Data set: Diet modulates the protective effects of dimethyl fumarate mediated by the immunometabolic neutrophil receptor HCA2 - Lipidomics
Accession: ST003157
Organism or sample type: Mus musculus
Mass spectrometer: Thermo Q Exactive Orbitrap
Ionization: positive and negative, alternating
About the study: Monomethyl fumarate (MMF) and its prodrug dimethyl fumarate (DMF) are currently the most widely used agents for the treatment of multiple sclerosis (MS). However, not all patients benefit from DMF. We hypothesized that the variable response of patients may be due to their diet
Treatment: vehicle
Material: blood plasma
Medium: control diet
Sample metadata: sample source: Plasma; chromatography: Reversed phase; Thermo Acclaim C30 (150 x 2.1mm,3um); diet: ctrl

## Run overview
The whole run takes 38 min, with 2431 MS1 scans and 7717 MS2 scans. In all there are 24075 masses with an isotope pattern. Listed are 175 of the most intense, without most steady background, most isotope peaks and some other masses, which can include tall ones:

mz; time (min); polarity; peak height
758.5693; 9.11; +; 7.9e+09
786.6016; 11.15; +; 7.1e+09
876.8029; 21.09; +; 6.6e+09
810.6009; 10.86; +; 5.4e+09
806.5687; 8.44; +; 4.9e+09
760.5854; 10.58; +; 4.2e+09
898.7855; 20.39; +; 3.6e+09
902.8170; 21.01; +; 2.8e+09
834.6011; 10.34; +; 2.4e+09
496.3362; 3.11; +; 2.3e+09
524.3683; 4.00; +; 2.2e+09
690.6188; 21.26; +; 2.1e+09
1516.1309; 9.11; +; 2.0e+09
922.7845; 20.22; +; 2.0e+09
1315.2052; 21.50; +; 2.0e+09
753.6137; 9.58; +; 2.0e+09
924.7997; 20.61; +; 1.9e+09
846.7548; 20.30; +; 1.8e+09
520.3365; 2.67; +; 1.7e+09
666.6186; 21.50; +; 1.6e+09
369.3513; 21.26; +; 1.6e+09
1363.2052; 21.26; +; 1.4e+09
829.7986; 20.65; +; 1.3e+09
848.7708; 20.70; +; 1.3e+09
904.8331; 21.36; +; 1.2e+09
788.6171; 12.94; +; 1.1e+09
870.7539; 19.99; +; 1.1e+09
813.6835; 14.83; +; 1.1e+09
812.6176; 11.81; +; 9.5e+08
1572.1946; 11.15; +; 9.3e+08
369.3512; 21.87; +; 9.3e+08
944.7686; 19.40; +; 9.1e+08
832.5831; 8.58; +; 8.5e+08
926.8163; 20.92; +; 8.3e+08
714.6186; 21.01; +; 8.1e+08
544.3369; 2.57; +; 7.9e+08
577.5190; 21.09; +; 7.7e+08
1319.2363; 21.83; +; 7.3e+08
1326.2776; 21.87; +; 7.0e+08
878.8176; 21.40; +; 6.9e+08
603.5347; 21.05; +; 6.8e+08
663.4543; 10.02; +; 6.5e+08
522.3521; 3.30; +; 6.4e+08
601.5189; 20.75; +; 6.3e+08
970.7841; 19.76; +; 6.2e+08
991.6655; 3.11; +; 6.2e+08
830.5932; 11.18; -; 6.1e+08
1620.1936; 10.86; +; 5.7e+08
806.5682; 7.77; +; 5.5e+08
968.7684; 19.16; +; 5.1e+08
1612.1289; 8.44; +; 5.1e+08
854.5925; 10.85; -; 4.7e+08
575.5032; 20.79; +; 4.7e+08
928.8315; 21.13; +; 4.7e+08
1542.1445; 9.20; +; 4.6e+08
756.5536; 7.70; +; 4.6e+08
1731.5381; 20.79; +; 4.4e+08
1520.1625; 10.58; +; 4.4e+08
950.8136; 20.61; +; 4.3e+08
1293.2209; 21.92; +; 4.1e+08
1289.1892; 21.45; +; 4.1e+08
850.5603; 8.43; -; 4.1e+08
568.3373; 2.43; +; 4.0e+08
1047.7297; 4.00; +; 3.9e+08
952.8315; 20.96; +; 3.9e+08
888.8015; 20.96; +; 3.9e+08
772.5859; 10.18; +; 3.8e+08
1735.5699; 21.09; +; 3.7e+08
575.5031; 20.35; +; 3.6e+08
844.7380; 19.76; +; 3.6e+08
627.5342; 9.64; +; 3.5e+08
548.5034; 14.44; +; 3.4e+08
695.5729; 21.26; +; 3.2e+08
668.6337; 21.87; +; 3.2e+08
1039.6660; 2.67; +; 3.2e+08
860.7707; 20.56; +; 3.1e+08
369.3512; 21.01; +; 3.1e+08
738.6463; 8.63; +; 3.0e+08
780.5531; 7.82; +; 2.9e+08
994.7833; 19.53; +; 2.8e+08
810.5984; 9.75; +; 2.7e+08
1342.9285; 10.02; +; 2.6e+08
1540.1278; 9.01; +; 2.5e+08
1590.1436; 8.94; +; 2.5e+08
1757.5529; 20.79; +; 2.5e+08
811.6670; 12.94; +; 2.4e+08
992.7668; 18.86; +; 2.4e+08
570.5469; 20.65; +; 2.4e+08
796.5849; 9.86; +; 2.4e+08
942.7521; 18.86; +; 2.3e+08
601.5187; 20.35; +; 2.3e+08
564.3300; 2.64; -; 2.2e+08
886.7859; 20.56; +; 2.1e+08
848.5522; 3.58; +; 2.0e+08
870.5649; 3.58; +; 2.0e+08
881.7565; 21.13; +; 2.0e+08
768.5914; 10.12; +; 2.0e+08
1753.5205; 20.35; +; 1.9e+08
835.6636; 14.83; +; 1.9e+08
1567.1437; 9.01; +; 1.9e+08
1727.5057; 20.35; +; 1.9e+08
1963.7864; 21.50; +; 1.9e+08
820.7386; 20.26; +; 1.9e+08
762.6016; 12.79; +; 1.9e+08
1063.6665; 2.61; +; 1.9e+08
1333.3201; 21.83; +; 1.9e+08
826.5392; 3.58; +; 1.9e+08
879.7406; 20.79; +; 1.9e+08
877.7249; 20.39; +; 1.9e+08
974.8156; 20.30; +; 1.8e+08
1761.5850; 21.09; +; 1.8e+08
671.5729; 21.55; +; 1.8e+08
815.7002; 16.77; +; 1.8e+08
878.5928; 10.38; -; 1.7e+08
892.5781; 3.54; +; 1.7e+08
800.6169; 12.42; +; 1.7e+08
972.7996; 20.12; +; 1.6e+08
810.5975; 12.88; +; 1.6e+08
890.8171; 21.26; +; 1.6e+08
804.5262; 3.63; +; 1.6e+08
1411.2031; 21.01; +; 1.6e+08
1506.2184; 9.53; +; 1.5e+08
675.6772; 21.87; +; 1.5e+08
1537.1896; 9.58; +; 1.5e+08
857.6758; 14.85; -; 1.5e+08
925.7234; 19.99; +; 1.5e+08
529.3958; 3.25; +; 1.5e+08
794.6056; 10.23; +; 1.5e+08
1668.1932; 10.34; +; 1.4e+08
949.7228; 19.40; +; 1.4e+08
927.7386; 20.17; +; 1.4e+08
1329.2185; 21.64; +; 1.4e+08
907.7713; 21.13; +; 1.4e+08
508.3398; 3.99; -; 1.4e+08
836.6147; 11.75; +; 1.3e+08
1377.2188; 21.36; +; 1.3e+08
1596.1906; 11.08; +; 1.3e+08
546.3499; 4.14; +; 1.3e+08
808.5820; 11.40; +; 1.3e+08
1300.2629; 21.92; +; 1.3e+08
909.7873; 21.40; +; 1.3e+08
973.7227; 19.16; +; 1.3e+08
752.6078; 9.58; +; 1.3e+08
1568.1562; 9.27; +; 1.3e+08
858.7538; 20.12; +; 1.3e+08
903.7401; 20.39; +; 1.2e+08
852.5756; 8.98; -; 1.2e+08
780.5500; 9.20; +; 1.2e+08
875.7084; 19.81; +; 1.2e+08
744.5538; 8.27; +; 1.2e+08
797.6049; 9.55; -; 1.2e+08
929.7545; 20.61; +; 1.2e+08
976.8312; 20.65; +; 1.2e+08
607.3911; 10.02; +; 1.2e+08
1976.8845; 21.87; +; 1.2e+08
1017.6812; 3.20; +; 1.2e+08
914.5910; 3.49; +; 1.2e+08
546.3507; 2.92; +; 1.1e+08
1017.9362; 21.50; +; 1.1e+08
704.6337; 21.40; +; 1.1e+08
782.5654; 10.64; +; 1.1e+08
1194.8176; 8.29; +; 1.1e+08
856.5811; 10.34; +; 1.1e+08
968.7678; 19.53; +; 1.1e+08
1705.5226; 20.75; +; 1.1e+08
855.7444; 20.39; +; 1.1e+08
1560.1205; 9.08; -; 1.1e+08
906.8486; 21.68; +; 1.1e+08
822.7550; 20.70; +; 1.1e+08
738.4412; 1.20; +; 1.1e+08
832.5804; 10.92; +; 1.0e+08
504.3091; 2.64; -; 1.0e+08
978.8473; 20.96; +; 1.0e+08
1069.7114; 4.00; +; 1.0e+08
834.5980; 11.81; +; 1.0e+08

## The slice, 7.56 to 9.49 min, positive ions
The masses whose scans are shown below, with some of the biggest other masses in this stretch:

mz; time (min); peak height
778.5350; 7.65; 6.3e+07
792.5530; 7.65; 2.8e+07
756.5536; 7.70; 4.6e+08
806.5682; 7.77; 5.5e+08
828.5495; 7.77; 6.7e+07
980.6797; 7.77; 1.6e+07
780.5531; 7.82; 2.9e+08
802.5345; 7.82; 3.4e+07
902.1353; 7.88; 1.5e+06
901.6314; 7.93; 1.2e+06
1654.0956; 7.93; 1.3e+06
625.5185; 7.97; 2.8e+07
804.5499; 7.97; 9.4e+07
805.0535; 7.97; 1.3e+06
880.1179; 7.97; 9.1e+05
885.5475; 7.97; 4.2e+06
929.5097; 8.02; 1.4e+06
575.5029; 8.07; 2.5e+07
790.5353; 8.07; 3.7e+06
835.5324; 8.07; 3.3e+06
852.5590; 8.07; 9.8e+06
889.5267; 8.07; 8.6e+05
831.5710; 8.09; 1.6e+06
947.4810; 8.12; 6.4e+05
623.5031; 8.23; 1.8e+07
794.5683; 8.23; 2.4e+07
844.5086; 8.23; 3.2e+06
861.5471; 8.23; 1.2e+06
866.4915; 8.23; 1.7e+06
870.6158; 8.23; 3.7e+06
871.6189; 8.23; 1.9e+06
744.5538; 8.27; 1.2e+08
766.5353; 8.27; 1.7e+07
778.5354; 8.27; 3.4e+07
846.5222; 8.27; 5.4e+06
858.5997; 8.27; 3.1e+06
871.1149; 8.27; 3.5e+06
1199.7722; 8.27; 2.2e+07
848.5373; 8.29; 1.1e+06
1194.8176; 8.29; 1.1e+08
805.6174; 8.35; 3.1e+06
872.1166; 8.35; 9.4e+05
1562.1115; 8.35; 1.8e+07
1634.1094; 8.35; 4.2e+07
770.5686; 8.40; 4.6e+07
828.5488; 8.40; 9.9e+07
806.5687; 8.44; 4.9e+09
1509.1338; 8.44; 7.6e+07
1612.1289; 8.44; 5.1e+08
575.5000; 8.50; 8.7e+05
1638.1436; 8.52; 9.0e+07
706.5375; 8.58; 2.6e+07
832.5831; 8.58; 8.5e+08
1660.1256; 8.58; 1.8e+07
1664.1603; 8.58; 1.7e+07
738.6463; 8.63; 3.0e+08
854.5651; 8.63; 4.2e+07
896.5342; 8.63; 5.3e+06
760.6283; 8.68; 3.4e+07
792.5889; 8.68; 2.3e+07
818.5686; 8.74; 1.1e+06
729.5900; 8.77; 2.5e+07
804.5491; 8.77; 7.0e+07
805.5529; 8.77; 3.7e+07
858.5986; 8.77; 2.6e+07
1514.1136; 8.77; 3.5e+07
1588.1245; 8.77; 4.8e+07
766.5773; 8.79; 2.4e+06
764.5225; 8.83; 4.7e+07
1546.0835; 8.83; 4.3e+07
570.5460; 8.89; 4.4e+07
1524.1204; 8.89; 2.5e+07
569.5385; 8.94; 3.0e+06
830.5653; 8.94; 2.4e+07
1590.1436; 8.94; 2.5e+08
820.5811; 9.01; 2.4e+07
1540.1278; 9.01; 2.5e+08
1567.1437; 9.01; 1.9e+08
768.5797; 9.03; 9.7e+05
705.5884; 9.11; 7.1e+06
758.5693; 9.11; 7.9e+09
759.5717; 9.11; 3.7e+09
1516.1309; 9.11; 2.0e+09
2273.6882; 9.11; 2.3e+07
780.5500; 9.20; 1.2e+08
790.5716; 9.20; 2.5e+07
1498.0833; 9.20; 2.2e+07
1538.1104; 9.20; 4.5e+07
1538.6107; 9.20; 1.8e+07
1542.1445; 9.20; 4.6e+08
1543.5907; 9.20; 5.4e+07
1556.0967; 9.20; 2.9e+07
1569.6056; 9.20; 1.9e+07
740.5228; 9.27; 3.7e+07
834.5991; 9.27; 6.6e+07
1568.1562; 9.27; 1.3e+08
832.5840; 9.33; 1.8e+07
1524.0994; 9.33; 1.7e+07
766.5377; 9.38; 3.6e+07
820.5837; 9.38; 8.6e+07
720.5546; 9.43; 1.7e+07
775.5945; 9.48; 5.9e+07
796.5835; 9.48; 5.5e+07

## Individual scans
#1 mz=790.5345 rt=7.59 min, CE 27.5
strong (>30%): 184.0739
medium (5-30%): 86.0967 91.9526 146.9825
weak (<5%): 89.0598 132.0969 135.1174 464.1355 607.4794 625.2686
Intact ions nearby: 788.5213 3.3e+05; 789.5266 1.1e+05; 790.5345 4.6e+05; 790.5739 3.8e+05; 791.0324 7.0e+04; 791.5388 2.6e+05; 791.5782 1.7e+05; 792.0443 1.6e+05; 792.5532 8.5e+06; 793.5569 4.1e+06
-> Tentative composition C45H77NO8P+.
Fragment ions:
86.0967 C5H12N+
184.0739 C5H15NO4P+

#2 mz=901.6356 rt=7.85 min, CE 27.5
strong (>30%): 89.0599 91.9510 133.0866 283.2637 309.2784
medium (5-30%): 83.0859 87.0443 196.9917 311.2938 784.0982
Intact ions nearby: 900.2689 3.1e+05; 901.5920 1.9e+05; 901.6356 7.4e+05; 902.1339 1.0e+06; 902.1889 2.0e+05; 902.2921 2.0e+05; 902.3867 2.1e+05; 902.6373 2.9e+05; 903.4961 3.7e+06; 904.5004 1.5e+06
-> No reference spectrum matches. Formula: undetermined. Fragments with one fitting formula: 89.0599 C4H9O2+, 87.0443 C4H7O2+, 83.0859 C6H11+. Often a marker: 89.0599 (polyethylene glycol unit); isomers are possible. The spectrum may be mixed.

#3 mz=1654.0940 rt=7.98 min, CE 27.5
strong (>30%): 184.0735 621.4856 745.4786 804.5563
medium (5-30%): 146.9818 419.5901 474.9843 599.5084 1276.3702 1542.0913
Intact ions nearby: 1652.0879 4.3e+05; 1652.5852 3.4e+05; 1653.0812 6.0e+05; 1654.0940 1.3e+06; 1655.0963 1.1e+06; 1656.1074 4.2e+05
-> Tentative composition C94H156N2NaO16P2+. This ion alone may not settle the call. Much of the strong signal is not assigned to this ion.

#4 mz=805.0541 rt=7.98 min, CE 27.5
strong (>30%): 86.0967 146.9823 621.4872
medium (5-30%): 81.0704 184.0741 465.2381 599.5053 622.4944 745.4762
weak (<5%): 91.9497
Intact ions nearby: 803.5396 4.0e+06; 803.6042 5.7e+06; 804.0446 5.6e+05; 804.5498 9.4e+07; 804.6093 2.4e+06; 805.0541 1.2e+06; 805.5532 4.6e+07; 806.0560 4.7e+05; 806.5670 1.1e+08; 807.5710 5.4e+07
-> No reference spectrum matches. Formula: undetermined. Fragments with one fitting formula: 86.0967 C5H12N+, 81.0704 C6H9+. The spectrum may be mixed.

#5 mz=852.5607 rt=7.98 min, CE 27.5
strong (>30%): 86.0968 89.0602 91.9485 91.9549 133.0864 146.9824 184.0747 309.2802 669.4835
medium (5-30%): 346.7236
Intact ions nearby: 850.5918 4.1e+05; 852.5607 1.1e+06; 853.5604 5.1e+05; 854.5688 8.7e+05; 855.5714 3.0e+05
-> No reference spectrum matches. Formula: undetermined. Fragments with one fitting formula: 89.0602 C4H9O2+, 86.0968 C5H12N+. Often a marker: 89.0602 (polyethylene glycol unit); isomers are possible.

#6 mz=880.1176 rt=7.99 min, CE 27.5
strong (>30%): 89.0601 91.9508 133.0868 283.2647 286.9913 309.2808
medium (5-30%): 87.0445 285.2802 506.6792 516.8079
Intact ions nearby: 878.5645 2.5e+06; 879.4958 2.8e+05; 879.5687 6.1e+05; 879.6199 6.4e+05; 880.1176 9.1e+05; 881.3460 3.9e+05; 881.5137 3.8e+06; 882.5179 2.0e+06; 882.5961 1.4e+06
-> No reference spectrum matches. Formula: undetermined. Fragments with one fitting formula: 89.0601 C4H9O2+, 87.0445 C4H7O2+. Often a marker: 89.0601 (polyethylene glycol unit); isomers are possible.

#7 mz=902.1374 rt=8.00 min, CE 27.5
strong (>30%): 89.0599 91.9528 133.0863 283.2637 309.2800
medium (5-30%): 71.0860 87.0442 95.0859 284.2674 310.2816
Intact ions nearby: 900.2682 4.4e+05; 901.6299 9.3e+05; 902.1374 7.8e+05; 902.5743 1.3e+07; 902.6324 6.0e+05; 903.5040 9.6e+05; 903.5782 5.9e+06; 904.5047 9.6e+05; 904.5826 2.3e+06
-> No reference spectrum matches. Formula: undetermined. Fragments with one fitting formula: 95.0859 C7H11+, 89.0599 C4H9O2+, 87.0442 C4H7O2+, 71.0860 C5H11+. Often a marker: 89.0599 (polyethylene glycol unit); isomers are possible. The spectrum may be mixed.

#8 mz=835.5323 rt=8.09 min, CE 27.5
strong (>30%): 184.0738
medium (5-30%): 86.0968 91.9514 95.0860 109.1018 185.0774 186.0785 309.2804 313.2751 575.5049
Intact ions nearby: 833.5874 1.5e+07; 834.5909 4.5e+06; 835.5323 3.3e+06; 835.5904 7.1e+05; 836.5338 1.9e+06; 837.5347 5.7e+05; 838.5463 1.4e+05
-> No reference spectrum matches. Formula: undetermined. Fragments with one fitting formula: 109.1018 C8H13+, 95.0860 C7H11+, 86.0968 C5H12N+.

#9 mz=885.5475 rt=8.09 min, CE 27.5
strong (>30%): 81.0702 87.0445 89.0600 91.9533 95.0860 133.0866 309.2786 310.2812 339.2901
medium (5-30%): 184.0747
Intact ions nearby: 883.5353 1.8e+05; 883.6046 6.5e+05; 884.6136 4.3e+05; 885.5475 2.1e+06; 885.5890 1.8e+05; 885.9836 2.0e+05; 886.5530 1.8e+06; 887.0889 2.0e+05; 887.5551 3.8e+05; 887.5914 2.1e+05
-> Likely the lipid PI 38:5 (C47H81O13P, [M+H]+). This scan alone may not settle the call.
Fragment ions:
81.0702 C6H9+
87.0445 C4H7O2+
95.0860 C7H11+
309.2786 C20H37O2+
339.2901 C21H39O3+

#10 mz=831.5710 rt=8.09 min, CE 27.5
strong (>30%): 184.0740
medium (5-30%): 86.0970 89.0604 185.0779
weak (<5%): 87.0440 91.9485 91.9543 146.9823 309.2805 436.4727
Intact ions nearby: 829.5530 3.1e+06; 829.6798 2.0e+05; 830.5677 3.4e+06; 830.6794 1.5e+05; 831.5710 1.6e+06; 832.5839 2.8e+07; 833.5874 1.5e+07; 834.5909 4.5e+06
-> Tentative composition C47H80N2O8P+. This ion alone may not settle the call.
Fragment ions:
86.0970 C5H12N+
184.0740 C5H15NO4P+
309.2805 C20H37O2+

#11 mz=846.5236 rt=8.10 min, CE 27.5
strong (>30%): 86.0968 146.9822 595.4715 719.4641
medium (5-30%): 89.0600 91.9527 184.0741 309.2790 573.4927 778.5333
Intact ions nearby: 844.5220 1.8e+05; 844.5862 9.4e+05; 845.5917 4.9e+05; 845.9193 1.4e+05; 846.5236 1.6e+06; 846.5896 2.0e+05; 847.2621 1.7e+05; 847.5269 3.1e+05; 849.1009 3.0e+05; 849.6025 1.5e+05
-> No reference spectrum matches. Formula: undetermined. Fragments with one fitting formula: 89.0600 C4H9O2+, 86.0968 C5H12N+. Often a marker: 89.0600 (polyethylene glycol unit); isomers are possible.

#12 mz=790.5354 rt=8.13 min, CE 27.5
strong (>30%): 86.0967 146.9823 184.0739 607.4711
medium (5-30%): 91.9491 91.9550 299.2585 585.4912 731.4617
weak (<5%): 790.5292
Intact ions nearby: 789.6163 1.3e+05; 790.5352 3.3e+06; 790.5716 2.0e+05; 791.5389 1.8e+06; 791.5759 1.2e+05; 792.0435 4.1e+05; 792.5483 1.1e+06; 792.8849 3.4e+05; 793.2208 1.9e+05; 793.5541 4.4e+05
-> Likely formula C43H78NO8P ([M+Na]+, ion C43H78NNaO8P+). Likely class: Glycerophospholipids.
Fragment ions:
86.0967 C5H12N+
146.9823 C2H5NaO4P+
299.2585 C18H35O3+
731.4617 C40H69NaO8P+ (C3H9N lost)
790.5292 C43H78NNaO8P+ (precursor)

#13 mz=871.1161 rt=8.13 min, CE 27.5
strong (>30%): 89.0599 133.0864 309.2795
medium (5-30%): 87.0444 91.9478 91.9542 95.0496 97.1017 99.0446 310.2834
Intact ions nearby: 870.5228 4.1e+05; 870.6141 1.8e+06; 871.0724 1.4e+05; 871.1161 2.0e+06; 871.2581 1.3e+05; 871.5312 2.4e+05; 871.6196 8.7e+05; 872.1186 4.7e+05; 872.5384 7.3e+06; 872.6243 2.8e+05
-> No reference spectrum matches. Formula: undetermined. Fragments with one fitting formula: 97.1017 C7H13+, 89.0599 C4H9O2+, 87.0444 C4H7O2+. Often a marker: 89.0599 (polyethylene glycol unit); isomers are possible.

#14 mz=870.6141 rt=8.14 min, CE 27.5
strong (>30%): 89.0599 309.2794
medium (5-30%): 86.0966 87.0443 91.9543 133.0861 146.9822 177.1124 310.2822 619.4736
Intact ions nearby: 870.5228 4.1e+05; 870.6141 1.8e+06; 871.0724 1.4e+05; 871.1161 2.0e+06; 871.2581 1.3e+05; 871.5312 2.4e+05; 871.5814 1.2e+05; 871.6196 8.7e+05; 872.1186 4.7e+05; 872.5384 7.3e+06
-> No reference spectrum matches. Formula: undetermined. Fragments with one fitting formula: 89.0599 C4H9O2+, 87.0443 C4H7O2+, 86.0966 C5H12N+. Often a marker: 89.0599 (polyethylene glycol unit); isomers are possible.

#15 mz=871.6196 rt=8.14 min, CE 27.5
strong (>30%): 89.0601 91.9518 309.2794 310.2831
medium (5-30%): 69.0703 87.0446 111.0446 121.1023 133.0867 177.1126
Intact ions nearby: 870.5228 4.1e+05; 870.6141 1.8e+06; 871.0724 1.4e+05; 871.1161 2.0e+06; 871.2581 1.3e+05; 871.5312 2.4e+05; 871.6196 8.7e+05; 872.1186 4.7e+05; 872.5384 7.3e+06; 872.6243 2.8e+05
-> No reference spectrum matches. Formula: undetermined. Fragments with one fitting formula: 121.1023 C9H13+, 89.0601 C4H9O2+, 87.0446 C4H7O2+, 69.0703 C5H9+. Often a marker: 89.0601 (polyethylene glycol unit); isomers are possible. The spectrum may be mixed.

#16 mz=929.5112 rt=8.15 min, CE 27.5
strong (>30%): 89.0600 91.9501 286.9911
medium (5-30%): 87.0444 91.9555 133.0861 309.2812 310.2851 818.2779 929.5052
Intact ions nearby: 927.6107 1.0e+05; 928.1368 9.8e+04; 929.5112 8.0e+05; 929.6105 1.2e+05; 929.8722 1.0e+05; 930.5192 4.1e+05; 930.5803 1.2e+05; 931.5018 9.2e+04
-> Appears at about the same time as scan 9, and the two masses fit one molecule, C47H81O13P, as [M+H]+ there and [M+2Na-H]+ here. From this scan alone: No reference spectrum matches. Formula: undetermined. Fragments with one fitting formula: 89.0600 C4H9O2+, 87.0444 C4H7O2+. Often a marker: 89.0600 (polyethylene glycol unit); isomers are possible.

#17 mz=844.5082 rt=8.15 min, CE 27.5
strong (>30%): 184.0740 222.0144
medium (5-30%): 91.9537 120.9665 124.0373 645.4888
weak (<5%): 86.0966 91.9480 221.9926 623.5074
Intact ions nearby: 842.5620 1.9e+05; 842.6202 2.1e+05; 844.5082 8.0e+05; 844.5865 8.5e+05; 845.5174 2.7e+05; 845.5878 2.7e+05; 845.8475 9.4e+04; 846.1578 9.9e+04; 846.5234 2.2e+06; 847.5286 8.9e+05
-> Tentatively the lipid PS 39:6 (C45H76NO10P, [M+Na]+). The spectrum may be mixed.
Fragment ions:
86.0966 C5H12N+
124.0373 C4H7NNaO2+
221.9926 C7H6NNaO4P+
222.0144 C4H10NNaO6P+

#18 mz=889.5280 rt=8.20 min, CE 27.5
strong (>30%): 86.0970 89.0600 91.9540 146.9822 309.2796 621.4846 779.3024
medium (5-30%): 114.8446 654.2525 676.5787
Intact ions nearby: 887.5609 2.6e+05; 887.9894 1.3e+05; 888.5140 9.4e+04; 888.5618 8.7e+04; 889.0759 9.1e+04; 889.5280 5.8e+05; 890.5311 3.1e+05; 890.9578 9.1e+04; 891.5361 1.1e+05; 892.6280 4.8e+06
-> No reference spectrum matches. Formula: undetermined. Fragments with one fitting formula: 89.0600 C4H9O2+, 86.0970 C5H12N+. Often a marker: 89.0600 (polyethylene glycol unit), 86.0970 (leucine or isoleucine immonium); isomers are possible.

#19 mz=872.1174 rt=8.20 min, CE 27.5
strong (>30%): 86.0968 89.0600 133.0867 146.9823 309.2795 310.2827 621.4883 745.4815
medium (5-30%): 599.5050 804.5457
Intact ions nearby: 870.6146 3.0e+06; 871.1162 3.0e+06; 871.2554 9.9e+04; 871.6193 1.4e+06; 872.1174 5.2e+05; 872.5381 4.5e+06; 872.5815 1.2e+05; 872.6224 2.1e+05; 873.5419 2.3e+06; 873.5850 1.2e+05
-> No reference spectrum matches. Formula: undetermined. Fragments with one fitting formula: 89.0600 C4H9O2+, 86.0968 C5H12N+. Often a marker: 89.0600 (polyethylene glycol unit), 86.0968 (leucine or isoleucine immonium); isomers are possible. The spectrum may be mixed.

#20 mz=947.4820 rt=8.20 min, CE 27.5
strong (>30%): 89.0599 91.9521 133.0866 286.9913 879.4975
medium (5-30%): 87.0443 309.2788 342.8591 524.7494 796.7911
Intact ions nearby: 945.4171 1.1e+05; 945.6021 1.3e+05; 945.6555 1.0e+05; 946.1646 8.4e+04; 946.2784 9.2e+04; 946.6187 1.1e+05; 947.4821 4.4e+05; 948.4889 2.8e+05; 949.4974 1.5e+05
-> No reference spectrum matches. Formula: undetermined. Fragments with one fitting formula: 89.0599 C4H9O2+, 87.0443 C4H7O2+. Often a marker: 89.0599 (polyethylene glycol unit); isomers are possible.

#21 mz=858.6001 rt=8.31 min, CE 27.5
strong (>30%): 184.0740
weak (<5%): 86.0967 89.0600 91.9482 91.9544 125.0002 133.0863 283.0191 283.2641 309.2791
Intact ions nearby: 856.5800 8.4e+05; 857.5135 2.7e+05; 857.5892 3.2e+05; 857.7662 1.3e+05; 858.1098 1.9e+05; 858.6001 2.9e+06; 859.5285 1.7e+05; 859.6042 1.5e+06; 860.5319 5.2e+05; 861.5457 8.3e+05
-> phosphatidylcholine; PC 42:8; C50H84NO8P; [M+H]+. Sum composition; the individual chains are not resolved.
Fragment ions:
86.0967 C5H12N+
184.0740 C5H15NO4P+

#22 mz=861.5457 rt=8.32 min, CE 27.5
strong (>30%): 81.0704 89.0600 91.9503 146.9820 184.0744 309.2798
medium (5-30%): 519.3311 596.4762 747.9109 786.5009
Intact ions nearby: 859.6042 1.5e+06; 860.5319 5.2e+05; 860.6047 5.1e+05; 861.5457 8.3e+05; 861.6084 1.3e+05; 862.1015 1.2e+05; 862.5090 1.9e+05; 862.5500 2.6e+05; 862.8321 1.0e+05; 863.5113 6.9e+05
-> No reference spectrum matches. Formula: undetermined. Fragments with one fitting formula: 89.0600 C4H9O2+, 81.0704 C6H9+. Often a marker: 89.0600 (polyethylene glycol unit); isomers are possible.

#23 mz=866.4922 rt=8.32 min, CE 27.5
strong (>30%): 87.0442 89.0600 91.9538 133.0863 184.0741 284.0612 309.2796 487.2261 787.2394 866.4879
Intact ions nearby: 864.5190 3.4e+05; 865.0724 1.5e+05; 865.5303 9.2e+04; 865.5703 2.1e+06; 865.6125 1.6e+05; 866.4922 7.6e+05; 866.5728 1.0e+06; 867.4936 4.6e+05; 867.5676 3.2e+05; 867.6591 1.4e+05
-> Appears at about the same time as scan 17, and together they fit one molecule, C45H76NO10P, as [M+Na]+ there and [M+2Na-H]+ here. Going by this scan only: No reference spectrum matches. Formula: undetermined. Fragments with one fitting formula: 89.0600 C4H9O2+, 87.0442 C4H7O2+. Often a marker: 89.0600 (polyethylene glycol unit); isomers are possible. The spectrum may be mixed.

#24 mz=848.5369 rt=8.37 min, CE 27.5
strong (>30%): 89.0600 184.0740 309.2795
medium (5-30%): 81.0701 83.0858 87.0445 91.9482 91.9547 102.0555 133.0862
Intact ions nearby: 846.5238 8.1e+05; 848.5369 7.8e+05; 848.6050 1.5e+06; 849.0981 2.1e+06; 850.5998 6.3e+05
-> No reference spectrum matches. Formula: undetermined. Fragments with one fitting formula: 102.0555 C4H8NO2+, 89.0600 C4H9O2+, 87.0445 C4H7O2+, 83.0858 C6H11+, 81.0701 C6H9+. Often a marker: 89.0600 (polyethylene glycol unit); isomers are possible. The spectrum may be mixed.

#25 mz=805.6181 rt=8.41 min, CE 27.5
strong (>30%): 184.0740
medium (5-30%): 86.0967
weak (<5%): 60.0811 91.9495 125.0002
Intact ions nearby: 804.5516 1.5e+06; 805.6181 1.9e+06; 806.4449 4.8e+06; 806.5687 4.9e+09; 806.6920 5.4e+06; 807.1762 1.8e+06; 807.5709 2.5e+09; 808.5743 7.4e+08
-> Tentative composition C45H87N2NaO6P+. The call may need more than this one scan. The spectrum may be mixed.
Fragment ions:
86.0967 C5H12N+

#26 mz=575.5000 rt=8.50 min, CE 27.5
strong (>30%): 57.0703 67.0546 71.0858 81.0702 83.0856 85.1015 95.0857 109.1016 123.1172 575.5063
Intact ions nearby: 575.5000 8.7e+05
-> Likely formula C37H68O5 ([M+H-H2O]+, ion C37H67O4+).
Fragment ions:
57.0703 C4H9+
67.0546 C5H7+
71.0858 C5H11+
81.0702 C6H9+
83.0856 C6H11+
85.1015 C6H13+
95.0857 C7H11+
109.1016 C8H13+
123.1172 C9H15+
575.5063 C37H67O4+ (precursor)

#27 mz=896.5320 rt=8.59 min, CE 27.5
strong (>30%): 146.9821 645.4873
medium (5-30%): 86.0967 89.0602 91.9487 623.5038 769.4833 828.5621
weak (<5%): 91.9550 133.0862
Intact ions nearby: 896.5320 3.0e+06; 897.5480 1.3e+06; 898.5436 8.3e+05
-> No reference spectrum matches. Formula: undetermined. Fragments with one fitting formula: 89.0602 C4H9O2+, 86.0967 C5H12N+. Often a marker: 86.0967 (leucine or isoleucine immonium); isomers are possible.

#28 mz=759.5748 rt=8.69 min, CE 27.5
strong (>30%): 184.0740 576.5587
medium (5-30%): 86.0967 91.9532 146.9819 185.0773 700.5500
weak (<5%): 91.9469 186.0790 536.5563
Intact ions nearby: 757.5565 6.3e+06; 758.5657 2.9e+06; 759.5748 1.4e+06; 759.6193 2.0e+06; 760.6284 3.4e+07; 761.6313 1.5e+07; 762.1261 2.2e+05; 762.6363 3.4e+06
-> Tentatively the lipid PC 34:2 (C42H80NO8P, [M+H]+). The selected precursor is its M+1 isotope peak. The spectrum may be mixed.

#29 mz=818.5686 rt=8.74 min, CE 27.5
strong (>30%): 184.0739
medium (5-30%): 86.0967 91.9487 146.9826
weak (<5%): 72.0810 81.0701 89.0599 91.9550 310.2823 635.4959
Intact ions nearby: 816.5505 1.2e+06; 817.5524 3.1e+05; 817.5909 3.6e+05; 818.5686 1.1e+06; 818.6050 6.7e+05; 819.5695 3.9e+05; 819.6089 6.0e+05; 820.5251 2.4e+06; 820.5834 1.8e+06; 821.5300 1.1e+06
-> Tentative composition C45H82NNaO8P+. Likely class: Glycerophospholipids. This ion alone may not settle the call.
Fragment ions:
86.0967 C5H12N+
146.9826 C2H5NaO4P+

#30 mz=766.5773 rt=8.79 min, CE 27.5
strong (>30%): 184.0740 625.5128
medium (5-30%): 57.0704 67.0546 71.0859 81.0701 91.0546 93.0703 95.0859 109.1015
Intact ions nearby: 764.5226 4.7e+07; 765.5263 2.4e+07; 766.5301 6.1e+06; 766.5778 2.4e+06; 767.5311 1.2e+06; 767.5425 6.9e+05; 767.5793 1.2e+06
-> Tentative composition C44H81NO7P+. The spectrum may be mixed.
Fragment ions:
57.0704 C4H9+
67.0546 C5H7+
71.0859 C5H11+
81.0701 C6H9+
91.0546 C7H7+
93.0703 C7H9+
95.0859 C7H11+
109.1015 C8H13+
184.0740 C5H15NO4P+

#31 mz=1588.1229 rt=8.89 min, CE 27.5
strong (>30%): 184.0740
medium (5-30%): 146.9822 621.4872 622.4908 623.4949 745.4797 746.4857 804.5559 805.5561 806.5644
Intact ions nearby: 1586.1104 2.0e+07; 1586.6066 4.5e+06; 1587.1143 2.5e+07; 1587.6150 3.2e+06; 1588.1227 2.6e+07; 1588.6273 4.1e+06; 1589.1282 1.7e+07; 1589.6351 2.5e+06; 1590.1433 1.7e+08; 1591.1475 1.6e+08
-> Tentative composition C90H161N2O16P2+.
Fragment ions:
184.0740 C5H15NO4P+

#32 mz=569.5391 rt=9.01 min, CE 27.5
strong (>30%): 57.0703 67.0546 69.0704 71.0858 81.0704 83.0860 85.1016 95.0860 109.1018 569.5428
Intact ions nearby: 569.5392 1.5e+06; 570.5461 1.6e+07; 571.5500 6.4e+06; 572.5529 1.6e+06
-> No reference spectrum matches. Formula: undetermined. Fragments with one fitting formula: 109.1018 C8H13+, 95.0860 C7H11+, 85.1016 C6H13+, 83.0860 C6H11+, 81.0704 C6H9+, 71.0858 C5H11+, 69.0704 C5H9+, 67.0546 C5H7+, 57.0703 C4H9+.

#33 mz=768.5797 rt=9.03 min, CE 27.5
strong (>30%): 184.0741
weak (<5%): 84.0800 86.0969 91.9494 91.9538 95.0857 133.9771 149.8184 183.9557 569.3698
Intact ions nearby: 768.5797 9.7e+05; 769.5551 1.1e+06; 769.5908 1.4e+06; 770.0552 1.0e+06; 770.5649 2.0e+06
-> Tentative composition C44H81NO7P+. The selected precursor is its M+2 isotope peak.

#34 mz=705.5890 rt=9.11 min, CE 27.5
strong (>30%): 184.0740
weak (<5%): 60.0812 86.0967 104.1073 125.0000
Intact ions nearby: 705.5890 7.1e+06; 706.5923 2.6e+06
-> sphingomyelin; SM 34:0;O2; C39H81N2O6P; [M+H]+.
Fragment ions:
184.0740 C5H15NO4P+

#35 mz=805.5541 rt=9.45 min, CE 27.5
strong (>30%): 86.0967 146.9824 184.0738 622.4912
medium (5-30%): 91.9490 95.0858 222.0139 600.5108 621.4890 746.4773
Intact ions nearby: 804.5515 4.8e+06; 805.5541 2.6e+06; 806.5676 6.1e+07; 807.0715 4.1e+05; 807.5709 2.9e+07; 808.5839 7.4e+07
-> Tentatively the lipid PC 36:4 (C44H80NO8P, [M+Na]+). The selected precursor is its M+1 isotope peak.

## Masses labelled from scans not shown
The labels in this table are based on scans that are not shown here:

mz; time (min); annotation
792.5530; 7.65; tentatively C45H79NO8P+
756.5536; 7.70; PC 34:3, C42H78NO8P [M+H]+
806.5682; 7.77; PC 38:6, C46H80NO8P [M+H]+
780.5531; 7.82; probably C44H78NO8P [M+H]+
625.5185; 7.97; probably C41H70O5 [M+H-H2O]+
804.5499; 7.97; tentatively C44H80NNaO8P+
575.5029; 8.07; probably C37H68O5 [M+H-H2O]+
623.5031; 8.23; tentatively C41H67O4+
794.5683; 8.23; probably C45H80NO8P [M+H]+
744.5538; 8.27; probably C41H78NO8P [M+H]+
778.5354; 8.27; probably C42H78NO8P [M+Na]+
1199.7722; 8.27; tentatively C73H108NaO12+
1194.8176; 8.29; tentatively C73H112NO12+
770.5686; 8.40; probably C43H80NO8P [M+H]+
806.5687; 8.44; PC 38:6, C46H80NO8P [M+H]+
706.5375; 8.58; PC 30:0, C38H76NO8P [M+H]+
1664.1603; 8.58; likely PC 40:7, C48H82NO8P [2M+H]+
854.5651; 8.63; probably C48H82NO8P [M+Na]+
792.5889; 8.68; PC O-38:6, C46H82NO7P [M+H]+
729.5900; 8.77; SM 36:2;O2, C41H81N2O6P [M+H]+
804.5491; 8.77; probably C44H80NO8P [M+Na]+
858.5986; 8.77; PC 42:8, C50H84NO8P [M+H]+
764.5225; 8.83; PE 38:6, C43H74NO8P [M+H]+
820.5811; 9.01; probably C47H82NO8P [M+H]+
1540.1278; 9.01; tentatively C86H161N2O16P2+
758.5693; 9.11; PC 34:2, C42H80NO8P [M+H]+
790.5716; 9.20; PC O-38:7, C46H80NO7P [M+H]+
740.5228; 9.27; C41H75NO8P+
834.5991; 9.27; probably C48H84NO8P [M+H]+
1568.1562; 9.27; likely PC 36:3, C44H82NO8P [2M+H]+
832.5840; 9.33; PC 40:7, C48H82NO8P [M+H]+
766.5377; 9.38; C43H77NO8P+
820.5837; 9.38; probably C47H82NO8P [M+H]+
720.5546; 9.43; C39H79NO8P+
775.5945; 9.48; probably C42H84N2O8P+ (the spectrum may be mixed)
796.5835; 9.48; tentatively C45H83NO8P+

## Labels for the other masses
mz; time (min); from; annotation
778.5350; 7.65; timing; probably [M+Na]+ of the molecule that gives 756.5536 (PC 34:3)
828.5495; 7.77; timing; probably [M+Na]+ of the molecule that gives 806.5682 (PC 38:6)
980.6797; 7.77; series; likely an ethoxylated polymer, one of a series 44.026 Da apart in neutral mass
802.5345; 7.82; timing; probably [M+Na]+ of the molecule that gives 780.5531 (C44H78NO8P)
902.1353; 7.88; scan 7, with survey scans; probably an isotope peak of 901.6314
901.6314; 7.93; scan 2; not assigned
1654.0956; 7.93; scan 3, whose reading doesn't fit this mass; not assigned
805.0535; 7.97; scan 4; not assigned
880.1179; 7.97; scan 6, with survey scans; probably an isotope peak of 879.6176
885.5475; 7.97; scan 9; likely PI 38:5, C47H81O13P [M+H]+
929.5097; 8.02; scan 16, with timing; probably [M+2Na-H]+ of the molecule that gives 885.5475 (likely PI 38:5)
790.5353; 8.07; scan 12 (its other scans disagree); probably C43H78NO8P [M+Na]+
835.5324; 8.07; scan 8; not assigned
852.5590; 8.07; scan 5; not assigned
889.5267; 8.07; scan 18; not assigned
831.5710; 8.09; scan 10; tentatively C47H80N2O8P+
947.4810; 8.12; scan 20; not assigned
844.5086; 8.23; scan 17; tentatively PS 39:6, C45H76NO10P [M+Na]+ (the spectrum may be mixed)
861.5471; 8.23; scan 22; not assigned
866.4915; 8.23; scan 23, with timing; probably [M+2Na-H]+ of the molecule that gives 844.5086 (tentatively PS 39:6)
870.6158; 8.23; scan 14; not assigned
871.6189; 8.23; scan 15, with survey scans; probably an isotope peak of 870.6158
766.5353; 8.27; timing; probably [M+Na]+ of the molecule that gives 744.5538 (C41H78NO8P)
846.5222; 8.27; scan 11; not assigned
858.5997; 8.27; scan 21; PC 42:8, C50H84NO8P [M+H]+
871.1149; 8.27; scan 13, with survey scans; probably an isotope peak of 870.6158
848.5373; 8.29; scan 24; not assigned
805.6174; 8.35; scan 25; tentatively C45H87N2NaO6P+ (the spectrum may be mixed)
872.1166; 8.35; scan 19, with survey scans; probably an isotope peak of 870.6158
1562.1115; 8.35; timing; probably [2M+Na]+ of the molecule that gives 770.5686 (C43H80NO8P)
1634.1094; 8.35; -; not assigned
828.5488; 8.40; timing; probably [M+Na]+ of the molecule that gives 806.5687 (PC 38:6)
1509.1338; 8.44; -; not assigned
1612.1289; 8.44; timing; probably [2M+H]+ of the molecule that gives 806.5687 (PC 38:6)
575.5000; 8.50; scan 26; probably C37H68O5 [M+H-H2O]+
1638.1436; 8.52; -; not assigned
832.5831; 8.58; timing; probably [M+H]+ of the molecule that gives 1664.1603 (likely PC 40:7)
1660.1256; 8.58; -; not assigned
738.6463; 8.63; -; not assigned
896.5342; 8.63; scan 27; not assigned
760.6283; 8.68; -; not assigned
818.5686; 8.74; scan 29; tentatively C45H82NNaO8P+
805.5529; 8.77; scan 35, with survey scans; probably an isotope peak of 804.5491
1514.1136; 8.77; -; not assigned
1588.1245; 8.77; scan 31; tentatively C90H161N2O16P2+
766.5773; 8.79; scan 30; tentatively C44H81NO7P+ (the spectrum may be mixed)
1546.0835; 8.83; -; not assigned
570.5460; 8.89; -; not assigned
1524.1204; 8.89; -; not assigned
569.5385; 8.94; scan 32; not assigned
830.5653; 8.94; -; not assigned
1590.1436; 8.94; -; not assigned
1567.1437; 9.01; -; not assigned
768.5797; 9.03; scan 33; perhaps an isotope peak of C44H81NO7P+
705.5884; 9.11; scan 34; SM 34:0;O2, C39H81N2O6P [M+H]+
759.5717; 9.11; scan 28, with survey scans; probably an isotope peak of 758.5693
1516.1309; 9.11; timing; probably [2M+H]+ of the molecule that gives 758.5693 (PC 34:2)
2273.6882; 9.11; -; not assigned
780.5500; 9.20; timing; probably [M+Na]+ of the molecule that gives 758.5693 (PC 34:2)
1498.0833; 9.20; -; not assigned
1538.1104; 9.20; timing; probably [2M+Na]+ of the molecule that gives 758.5693 (PC 34:2)
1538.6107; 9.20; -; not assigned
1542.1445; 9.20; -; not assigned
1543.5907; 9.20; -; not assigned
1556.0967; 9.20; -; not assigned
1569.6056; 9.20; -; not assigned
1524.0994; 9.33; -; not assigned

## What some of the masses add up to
- At 7.70 min, 2 masses probably come from one molecule, PC 34:3 (C42H78NO8P): 756.5536 [M+H]+ and 778.5350 [M+Na]+.
- At 7.77 min, 2 masses probably come from one molecule, PC 38:6 (C46H80NO8P): 806.5682 [M+H]+ and 828.5495 [M+Na]+.
- At 7.82 min, 2 masses probably come from one molecule, C44H78NO8P: 780.5531 [M+H]+ and 802.5345 [M+Na]+.
- At 7.97 min, 2 masses probably come from one molecule, likely PI 38:5 (C47H81O13P): 885.5475 [M+H]+ and 929.5097 [M+2Na-H]+.
- At 8.23 min, 2 masses probably come from one molecule, tentatively PS 39:6 (C45H76NO10P): 844.5086 [M+Na]+ and 866.4915 [M+2Na-H]+.
- At 8.27 min, 2 masses probably come from one molecule, C41H78NO8P: 744.5538 [M+H]+ and 766.5353 [M+Na]+.
- At 8.40 min, 2 masses probably come from one molecule, C43H80NO8P: 770.5686 [M+H]+ and 1562.1115 [2M+Na]+.
- At 8.44 min, 3 masses probably come from one molecule, PC 38:6 (C46H80NO8P): 806.5687 [M+H]+, 828.5488 [M+Na]+ and 1612.1289 [2M+H]+.
- At 8.58 min, 2 masses probably come from one molecule, likely PC 40:7 (C48H82NO8P): 1664.1603 [2M+H]+ and 832.5831 [M+H]+.
- At 9.11 min, 4 masses probably come from one molecule, PC 34:2 (C42H80NO8P): 758.5693 [M+H]+, 780.5500 [M+Na]+, 1516.1309 [2M+H]+ and 1538.1104 [2M+Na]+.